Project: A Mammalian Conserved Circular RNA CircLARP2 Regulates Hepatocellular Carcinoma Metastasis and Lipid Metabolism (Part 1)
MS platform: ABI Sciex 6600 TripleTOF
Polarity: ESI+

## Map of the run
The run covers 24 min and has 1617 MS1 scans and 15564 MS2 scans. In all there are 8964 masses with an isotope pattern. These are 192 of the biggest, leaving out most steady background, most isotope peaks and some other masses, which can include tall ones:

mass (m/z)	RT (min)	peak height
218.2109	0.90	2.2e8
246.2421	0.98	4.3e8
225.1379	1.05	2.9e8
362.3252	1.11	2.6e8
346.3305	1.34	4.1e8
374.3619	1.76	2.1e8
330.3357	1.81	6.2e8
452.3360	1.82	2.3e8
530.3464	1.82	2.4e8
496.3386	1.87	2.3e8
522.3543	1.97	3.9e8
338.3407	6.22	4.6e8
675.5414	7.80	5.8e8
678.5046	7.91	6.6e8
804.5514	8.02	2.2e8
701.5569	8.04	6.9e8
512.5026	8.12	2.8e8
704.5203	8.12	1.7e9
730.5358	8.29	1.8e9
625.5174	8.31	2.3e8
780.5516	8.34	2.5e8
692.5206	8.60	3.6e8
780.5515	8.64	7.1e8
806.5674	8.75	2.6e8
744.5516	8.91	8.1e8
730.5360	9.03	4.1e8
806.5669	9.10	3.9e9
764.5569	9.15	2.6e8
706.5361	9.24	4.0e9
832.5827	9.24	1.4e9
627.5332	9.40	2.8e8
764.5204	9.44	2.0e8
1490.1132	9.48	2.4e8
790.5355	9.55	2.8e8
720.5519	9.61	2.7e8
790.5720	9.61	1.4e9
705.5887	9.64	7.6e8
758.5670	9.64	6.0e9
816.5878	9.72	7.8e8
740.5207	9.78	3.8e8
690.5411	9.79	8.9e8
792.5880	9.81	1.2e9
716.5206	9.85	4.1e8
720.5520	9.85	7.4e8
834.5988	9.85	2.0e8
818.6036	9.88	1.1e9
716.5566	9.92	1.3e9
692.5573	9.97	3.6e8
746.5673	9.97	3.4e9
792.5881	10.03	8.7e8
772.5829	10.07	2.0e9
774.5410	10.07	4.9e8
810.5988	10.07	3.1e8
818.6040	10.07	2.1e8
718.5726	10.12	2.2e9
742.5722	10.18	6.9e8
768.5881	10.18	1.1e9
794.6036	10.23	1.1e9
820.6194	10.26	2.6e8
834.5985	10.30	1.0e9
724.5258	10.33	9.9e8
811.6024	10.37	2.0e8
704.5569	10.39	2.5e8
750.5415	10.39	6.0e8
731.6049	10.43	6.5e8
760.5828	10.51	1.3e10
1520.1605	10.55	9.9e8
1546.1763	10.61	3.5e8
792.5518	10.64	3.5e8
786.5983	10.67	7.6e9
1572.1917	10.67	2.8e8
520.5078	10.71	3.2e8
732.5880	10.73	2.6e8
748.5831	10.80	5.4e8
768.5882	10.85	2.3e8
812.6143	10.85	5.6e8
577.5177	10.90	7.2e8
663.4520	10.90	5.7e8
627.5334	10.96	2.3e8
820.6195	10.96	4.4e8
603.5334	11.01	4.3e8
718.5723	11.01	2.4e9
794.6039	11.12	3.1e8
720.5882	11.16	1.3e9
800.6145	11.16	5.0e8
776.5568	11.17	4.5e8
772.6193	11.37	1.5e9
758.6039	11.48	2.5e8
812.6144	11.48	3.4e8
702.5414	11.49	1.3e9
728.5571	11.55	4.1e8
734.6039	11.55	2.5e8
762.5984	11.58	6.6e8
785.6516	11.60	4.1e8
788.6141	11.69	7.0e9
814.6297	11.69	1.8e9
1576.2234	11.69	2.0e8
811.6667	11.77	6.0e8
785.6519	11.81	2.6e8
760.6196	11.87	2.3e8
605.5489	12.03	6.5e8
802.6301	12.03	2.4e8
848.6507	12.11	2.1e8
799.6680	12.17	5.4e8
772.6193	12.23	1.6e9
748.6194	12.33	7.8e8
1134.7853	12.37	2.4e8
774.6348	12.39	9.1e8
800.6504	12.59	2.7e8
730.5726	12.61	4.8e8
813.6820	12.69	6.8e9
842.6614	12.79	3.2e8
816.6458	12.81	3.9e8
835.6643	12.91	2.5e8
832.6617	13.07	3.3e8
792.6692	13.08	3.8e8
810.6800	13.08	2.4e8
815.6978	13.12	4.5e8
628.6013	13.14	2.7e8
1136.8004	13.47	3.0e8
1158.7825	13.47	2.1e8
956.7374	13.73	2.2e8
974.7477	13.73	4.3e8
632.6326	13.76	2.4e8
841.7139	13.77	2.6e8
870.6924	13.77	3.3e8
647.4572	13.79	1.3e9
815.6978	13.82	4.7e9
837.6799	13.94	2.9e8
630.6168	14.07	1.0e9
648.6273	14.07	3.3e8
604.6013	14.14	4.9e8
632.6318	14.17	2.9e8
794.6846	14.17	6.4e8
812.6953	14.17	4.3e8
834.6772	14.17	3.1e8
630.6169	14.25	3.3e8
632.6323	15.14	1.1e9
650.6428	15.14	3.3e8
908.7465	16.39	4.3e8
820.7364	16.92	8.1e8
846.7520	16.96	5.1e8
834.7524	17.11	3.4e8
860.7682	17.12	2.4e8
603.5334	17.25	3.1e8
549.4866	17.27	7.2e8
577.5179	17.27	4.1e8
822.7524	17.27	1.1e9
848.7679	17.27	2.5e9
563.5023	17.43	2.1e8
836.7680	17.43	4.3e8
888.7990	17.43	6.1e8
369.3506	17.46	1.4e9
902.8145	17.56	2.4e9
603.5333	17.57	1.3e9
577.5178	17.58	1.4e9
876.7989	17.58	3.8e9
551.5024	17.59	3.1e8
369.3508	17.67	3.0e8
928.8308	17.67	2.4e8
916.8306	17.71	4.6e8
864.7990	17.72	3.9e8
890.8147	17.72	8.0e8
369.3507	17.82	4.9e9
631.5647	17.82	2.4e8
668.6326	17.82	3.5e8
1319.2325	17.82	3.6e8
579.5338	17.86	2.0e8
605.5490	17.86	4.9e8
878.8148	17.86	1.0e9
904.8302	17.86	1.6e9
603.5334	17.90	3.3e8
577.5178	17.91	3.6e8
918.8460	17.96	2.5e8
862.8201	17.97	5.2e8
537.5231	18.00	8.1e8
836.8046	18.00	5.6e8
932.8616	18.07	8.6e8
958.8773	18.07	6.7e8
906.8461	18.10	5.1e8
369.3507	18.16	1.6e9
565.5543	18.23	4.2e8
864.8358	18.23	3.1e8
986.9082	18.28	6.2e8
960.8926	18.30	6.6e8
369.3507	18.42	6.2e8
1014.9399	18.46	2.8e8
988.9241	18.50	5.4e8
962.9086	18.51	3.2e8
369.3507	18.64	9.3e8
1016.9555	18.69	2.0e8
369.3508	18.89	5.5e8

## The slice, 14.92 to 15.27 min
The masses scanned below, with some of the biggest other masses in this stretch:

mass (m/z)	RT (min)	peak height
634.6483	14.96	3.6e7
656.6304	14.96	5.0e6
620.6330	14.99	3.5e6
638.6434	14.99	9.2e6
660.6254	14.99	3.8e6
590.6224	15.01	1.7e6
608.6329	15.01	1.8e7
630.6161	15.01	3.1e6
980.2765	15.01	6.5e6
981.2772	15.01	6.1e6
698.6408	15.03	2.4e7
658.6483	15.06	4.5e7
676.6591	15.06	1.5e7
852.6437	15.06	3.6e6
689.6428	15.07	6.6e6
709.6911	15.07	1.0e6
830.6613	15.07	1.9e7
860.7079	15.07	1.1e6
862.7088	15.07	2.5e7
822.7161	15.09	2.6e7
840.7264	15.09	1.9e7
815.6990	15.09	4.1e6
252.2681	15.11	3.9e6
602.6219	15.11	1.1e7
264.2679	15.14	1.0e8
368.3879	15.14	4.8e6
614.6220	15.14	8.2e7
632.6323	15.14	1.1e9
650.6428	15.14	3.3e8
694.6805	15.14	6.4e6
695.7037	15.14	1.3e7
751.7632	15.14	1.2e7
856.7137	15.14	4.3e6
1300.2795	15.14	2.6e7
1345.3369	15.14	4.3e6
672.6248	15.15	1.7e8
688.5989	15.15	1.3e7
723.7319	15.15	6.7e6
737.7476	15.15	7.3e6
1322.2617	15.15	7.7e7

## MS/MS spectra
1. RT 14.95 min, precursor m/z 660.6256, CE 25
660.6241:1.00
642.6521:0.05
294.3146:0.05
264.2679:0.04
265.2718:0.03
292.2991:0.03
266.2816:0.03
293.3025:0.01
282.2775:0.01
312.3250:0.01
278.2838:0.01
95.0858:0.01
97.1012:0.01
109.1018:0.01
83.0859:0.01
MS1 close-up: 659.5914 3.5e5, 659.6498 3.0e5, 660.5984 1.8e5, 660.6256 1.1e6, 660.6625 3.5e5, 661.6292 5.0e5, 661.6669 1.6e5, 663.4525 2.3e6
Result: Ion formula C41H83NNaO3+; adduct and structure open. Another ion of the same compound would help confirm this.

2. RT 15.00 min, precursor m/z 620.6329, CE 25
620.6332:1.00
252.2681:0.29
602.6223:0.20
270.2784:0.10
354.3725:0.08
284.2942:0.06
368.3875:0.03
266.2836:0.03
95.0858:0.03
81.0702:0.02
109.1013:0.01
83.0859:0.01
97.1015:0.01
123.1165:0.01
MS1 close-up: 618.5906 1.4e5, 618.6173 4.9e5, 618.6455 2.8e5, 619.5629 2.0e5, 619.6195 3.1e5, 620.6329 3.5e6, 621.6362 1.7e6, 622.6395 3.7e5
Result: C41H82NO2+; most likely C41H83NO3 as [M+H-H2O]+. No structure assigned. Class: Sphingolipids.

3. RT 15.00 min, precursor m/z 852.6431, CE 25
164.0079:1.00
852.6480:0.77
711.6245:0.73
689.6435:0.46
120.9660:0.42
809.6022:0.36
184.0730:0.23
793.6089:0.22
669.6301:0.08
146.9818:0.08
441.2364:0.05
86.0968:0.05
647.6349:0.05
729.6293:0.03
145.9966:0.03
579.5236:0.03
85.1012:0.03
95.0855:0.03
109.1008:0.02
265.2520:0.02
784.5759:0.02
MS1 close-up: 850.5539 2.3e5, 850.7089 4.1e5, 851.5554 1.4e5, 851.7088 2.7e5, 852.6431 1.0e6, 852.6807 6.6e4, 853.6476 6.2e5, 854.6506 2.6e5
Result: Ion formula C47H92NNaO8P+; adduct and structure open.

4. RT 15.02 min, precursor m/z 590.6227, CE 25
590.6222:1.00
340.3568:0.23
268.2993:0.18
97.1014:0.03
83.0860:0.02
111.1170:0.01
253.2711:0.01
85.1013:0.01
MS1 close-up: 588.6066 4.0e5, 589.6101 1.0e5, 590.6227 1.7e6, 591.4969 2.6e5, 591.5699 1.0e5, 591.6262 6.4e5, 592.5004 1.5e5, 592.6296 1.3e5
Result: Ion formula C40H80NO+; adduct and structure open.

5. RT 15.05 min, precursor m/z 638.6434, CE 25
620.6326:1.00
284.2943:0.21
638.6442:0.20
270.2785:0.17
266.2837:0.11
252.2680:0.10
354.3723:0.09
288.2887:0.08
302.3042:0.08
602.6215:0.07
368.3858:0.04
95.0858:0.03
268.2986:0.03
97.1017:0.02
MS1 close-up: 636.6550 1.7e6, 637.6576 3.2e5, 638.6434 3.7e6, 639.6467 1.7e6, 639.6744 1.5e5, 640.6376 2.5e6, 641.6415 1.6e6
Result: Elutes with scan 2, and the two masses fit one molecule, C41H83NO3, as [M+H-H2O]+ there and [M+H]+ here. Fragments: 620.6326 C41H82NO2+, 284.2943 C18H38NO+. Probably Cer 41:0;O2, C41H83NO3, as [M+H]+.

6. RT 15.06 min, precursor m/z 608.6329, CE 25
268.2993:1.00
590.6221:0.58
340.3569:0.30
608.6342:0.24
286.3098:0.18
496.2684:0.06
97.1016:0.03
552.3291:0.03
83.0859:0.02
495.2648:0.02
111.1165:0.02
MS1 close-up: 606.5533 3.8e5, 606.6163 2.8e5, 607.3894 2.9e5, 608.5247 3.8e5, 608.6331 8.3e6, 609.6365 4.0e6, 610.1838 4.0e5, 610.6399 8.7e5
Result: C40H82NO2+; most likely C40H81NO2 as [M+H]+. No structure assigned.

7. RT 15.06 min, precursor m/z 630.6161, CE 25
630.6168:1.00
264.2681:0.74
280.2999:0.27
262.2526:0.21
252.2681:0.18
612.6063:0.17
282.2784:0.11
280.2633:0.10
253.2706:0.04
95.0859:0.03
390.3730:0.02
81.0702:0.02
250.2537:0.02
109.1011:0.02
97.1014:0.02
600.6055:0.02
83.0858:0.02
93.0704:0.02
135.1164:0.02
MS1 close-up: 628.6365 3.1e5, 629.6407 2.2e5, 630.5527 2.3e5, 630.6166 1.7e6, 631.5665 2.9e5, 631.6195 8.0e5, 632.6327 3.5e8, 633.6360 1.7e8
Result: Fragments: 280.2999 C19H38N+, 264.2681 C18H34N+, 262.2526 C18H32N+. C42H80NO2+; most likely C42H81NO3 as [M+H-H2O]+. No structure assigned. Class: Sphingolipids.

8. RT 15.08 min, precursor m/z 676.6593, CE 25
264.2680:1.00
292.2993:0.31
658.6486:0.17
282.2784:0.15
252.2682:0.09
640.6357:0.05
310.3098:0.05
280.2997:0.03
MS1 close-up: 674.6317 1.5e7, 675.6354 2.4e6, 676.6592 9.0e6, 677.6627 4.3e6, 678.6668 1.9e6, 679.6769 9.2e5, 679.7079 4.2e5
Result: Lipid: Cer 44:2;O2 (C44H85NO3, [M+H]+).

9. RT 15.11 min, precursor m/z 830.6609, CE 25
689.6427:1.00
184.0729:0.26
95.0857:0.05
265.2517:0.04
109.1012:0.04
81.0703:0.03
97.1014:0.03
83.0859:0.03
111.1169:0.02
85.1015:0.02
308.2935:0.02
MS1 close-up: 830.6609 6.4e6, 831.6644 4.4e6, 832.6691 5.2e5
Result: Ion formula C47H93NO8P+; adduct and structure open.

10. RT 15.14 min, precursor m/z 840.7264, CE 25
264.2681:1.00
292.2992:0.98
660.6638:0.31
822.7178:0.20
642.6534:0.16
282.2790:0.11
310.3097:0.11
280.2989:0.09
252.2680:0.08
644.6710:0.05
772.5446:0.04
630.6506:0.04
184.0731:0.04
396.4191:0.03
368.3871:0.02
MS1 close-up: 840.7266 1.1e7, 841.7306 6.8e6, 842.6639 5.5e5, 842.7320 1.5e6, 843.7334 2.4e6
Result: Level 3: HexCer 44:1;O2 | C50H97NO8 | [M+H]+.

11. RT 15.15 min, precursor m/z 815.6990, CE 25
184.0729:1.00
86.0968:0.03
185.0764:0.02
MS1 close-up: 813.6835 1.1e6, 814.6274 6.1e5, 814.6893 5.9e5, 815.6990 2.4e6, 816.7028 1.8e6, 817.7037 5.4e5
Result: C47H96N2O6P+; most likely C47H95N2O6P as [M+H]+. No structure assigned.

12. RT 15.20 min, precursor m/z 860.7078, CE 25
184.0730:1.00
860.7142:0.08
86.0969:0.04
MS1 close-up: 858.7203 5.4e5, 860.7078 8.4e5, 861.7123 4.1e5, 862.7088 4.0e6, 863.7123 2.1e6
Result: [M+H]+ of PC 41:0, C49H98NO8P (rule-based lipid annotation).

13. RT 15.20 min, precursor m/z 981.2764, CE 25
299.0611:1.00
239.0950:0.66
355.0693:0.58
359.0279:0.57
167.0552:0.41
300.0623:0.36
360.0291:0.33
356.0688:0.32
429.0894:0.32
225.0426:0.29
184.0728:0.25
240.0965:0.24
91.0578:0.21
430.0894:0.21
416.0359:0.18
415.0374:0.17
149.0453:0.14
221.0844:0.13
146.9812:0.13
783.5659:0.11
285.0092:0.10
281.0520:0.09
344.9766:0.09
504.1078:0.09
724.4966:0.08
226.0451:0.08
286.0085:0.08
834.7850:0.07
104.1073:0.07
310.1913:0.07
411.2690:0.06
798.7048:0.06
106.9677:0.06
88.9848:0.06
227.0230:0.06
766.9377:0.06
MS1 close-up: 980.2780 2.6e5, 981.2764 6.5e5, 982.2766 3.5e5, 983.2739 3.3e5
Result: Likely siloxane background ion.

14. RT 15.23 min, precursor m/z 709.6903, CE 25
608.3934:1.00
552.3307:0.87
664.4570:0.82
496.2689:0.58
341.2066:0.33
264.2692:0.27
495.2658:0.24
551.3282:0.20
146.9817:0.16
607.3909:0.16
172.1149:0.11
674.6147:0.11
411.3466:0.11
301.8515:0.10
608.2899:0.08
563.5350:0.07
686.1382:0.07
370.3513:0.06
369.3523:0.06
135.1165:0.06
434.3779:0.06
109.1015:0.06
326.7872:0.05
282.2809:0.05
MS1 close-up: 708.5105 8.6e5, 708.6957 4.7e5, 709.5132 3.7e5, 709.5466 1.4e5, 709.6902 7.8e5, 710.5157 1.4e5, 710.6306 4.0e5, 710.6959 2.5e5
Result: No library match. No formula scored well. By mass alone: 135.1165 C10H15+, 109.1015 C8H13+.

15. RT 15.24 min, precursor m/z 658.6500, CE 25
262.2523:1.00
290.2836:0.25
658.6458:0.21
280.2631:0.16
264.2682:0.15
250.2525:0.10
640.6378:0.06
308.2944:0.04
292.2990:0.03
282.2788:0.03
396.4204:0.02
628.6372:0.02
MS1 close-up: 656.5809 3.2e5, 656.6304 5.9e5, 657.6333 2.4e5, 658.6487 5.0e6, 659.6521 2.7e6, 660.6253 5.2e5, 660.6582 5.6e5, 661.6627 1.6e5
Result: Comes out with scan 8, and together they fit one molecule, C44H85NO3, as [M+H]+ there and [M+H-H2O]+ here. Probably Cer 44:2;O2, C44H85NO3, as [M+H-H2O]+.

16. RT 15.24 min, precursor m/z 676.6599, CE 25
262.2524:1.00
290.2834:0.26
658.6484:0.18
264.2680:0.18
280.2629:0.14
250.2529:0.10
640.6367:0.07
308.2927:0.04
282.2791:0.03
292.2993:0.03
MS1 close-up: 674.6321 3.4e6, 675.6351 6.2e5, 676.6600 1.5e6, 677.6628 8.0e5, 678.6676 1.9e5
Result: Tentatively the lipid Cer 44:2;O2 (C44H85NO3, [M+H]+).

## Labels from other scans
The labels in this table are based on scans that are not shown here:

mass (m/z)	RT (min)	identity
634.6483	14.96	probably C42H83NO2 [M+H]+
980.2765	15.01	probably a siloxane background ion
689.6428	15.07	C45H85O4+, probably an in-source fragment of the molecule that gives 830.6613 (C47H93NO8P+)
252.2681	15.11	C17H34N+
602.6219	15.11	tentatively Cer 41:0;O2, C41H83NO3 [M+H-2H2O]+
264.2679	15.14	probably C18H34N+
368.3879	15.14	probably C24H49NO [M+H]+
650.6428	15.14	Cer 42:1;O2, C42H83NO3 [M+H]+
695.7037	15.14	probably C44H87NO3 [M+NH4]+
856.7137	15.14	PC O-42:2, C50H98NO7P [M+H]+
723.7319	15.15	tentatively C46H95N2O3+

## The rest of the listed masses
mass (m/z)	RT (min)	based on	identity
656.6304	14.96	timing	probably [M+Na]+ of the molecule that gives 634.6483 (C42H83NO2)
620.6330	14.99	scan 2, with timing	probably [M+H-H2O]+ of the molecule that gives 638.6434 (likely Cer 41:0;O2)
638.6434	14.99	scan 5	likely Cer 41:0;O2, C41H83NO3 [M+H]+
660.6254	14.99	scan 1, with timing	probably [M+Na]+ of the molecule that gives 638.6434 (likely Cer 41:0;O2)
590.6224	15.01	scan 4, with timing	probably [M+H-H2O]+ of the molecule that gives 608.6329 (C40H81NO2)
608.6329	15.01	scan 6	probably C40H81NO2 [M+H]+
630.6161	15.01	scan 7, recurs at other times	probably C42H81NO3 [M+H-H2O]+ (perhaps background, or a peak's tail)
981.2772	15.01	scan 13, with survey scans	probably an isotope peak of 980.2765
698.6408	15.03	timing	probably [M+Na]+ of the molecule that gives 676.6591 (Cer 44:2;O2)
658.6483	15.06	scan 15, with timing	probably [M+H-H2O]+ of the molecule that gives 676.6591 (Cer 44:2;O2)
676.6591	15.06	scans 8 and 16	Cer 44:2;O2, C44H85NO3 [M+H]+
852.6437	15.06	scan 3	C47H92NNaO8P+
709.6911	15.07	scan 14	no label
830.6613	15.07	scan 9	C47H93NO8P+
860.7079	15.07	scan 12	PC 41:0, C49H98NO8P [M+H]+
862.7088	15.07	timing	probably [M+Na]+ of the molecule that gives 840.7264 (HexCer 44:1;O2)
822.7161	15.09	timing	probably [M+H-H2O]+ of the molecule that gives 840.7264 (HexCer 44:1;O2)
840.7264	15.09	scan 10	HexCer 44:1;O2, C50H97NO8 [M+H]+
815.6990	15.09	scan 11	probably C47H95N2O6P [M+H]+
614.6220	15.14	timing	probably [M+H-2H2O]+ of the molecule that gives 650.6428 (Cer 42:1;O2)
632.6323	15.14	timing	probably [M+H-H2O]+ of the molecule that gives 650.6428 (Cer 42:1;O2)
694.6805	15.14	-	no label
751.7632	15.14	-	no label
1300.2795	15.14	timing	probably [2M+H]+ of the molecule that gives 650.6428 (Cer 42:1;O2)
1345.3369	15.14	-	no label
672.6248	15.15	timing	probably [M+Na]+ of the molecule that gives 650.6428 (Cer 42:1;O2)
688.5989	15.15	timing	probably [M+K]+ of the molecule that gives 650.6428 (Cer 42:1;O2)
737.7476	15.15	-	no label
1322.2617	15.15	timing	probably [2M+Na]+ of the molecule that gives 650.6428 (Cer 42:1;O2)

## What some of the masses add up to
- At 14.96 min, 2 masses probably come from one molecule, C42H83NO2: 634.6483 [M+H]+ and 656.6304 [M+Na]+.
- At 14.99 min, 3 masses probably come from one molecule, likely Cer 41:0;O2 (C41H83NO3): 638.6434 [M+H]+, 660.6254 [M+Na]+ and 620.6330 [M+H-H2O]+.
- At 15.01 min, 2 masses probably come from one molecule, C40H81NO2: 608.6329 [M+H]+ and 590.6224 [M+H-H2O]+.
- At 15.06 min, 3 masses probably come from one molecule, Cer 44:2;O2 (C44H85NO3): 676.6591 [M+H]+, 698.6408 [M+Na]+ and 658.6483 [M+H-H2O]+.
- At 15.09 min, 3 masses probably come from one molecule, HexCer 44:1;O2 (C50H97NO8): 840.7264 [M+H]+, 862.7088 [M+Na]+ and 822.7161 [M+H-H2O]+.
- At 15.14 min, 7 masses probably come from one molecule, Cer 42:1;O2 (C42H83NO3): 650.6428 [M+H]+, 672.6248 [M+Na]+, 688.5989 [M+K]+, 632.6323 [M+H-H2O]+, 614.6220 [M+H-2H2O]+, 1300.2795 [2M+H]+ and 1322.2617 [2M+Na]+.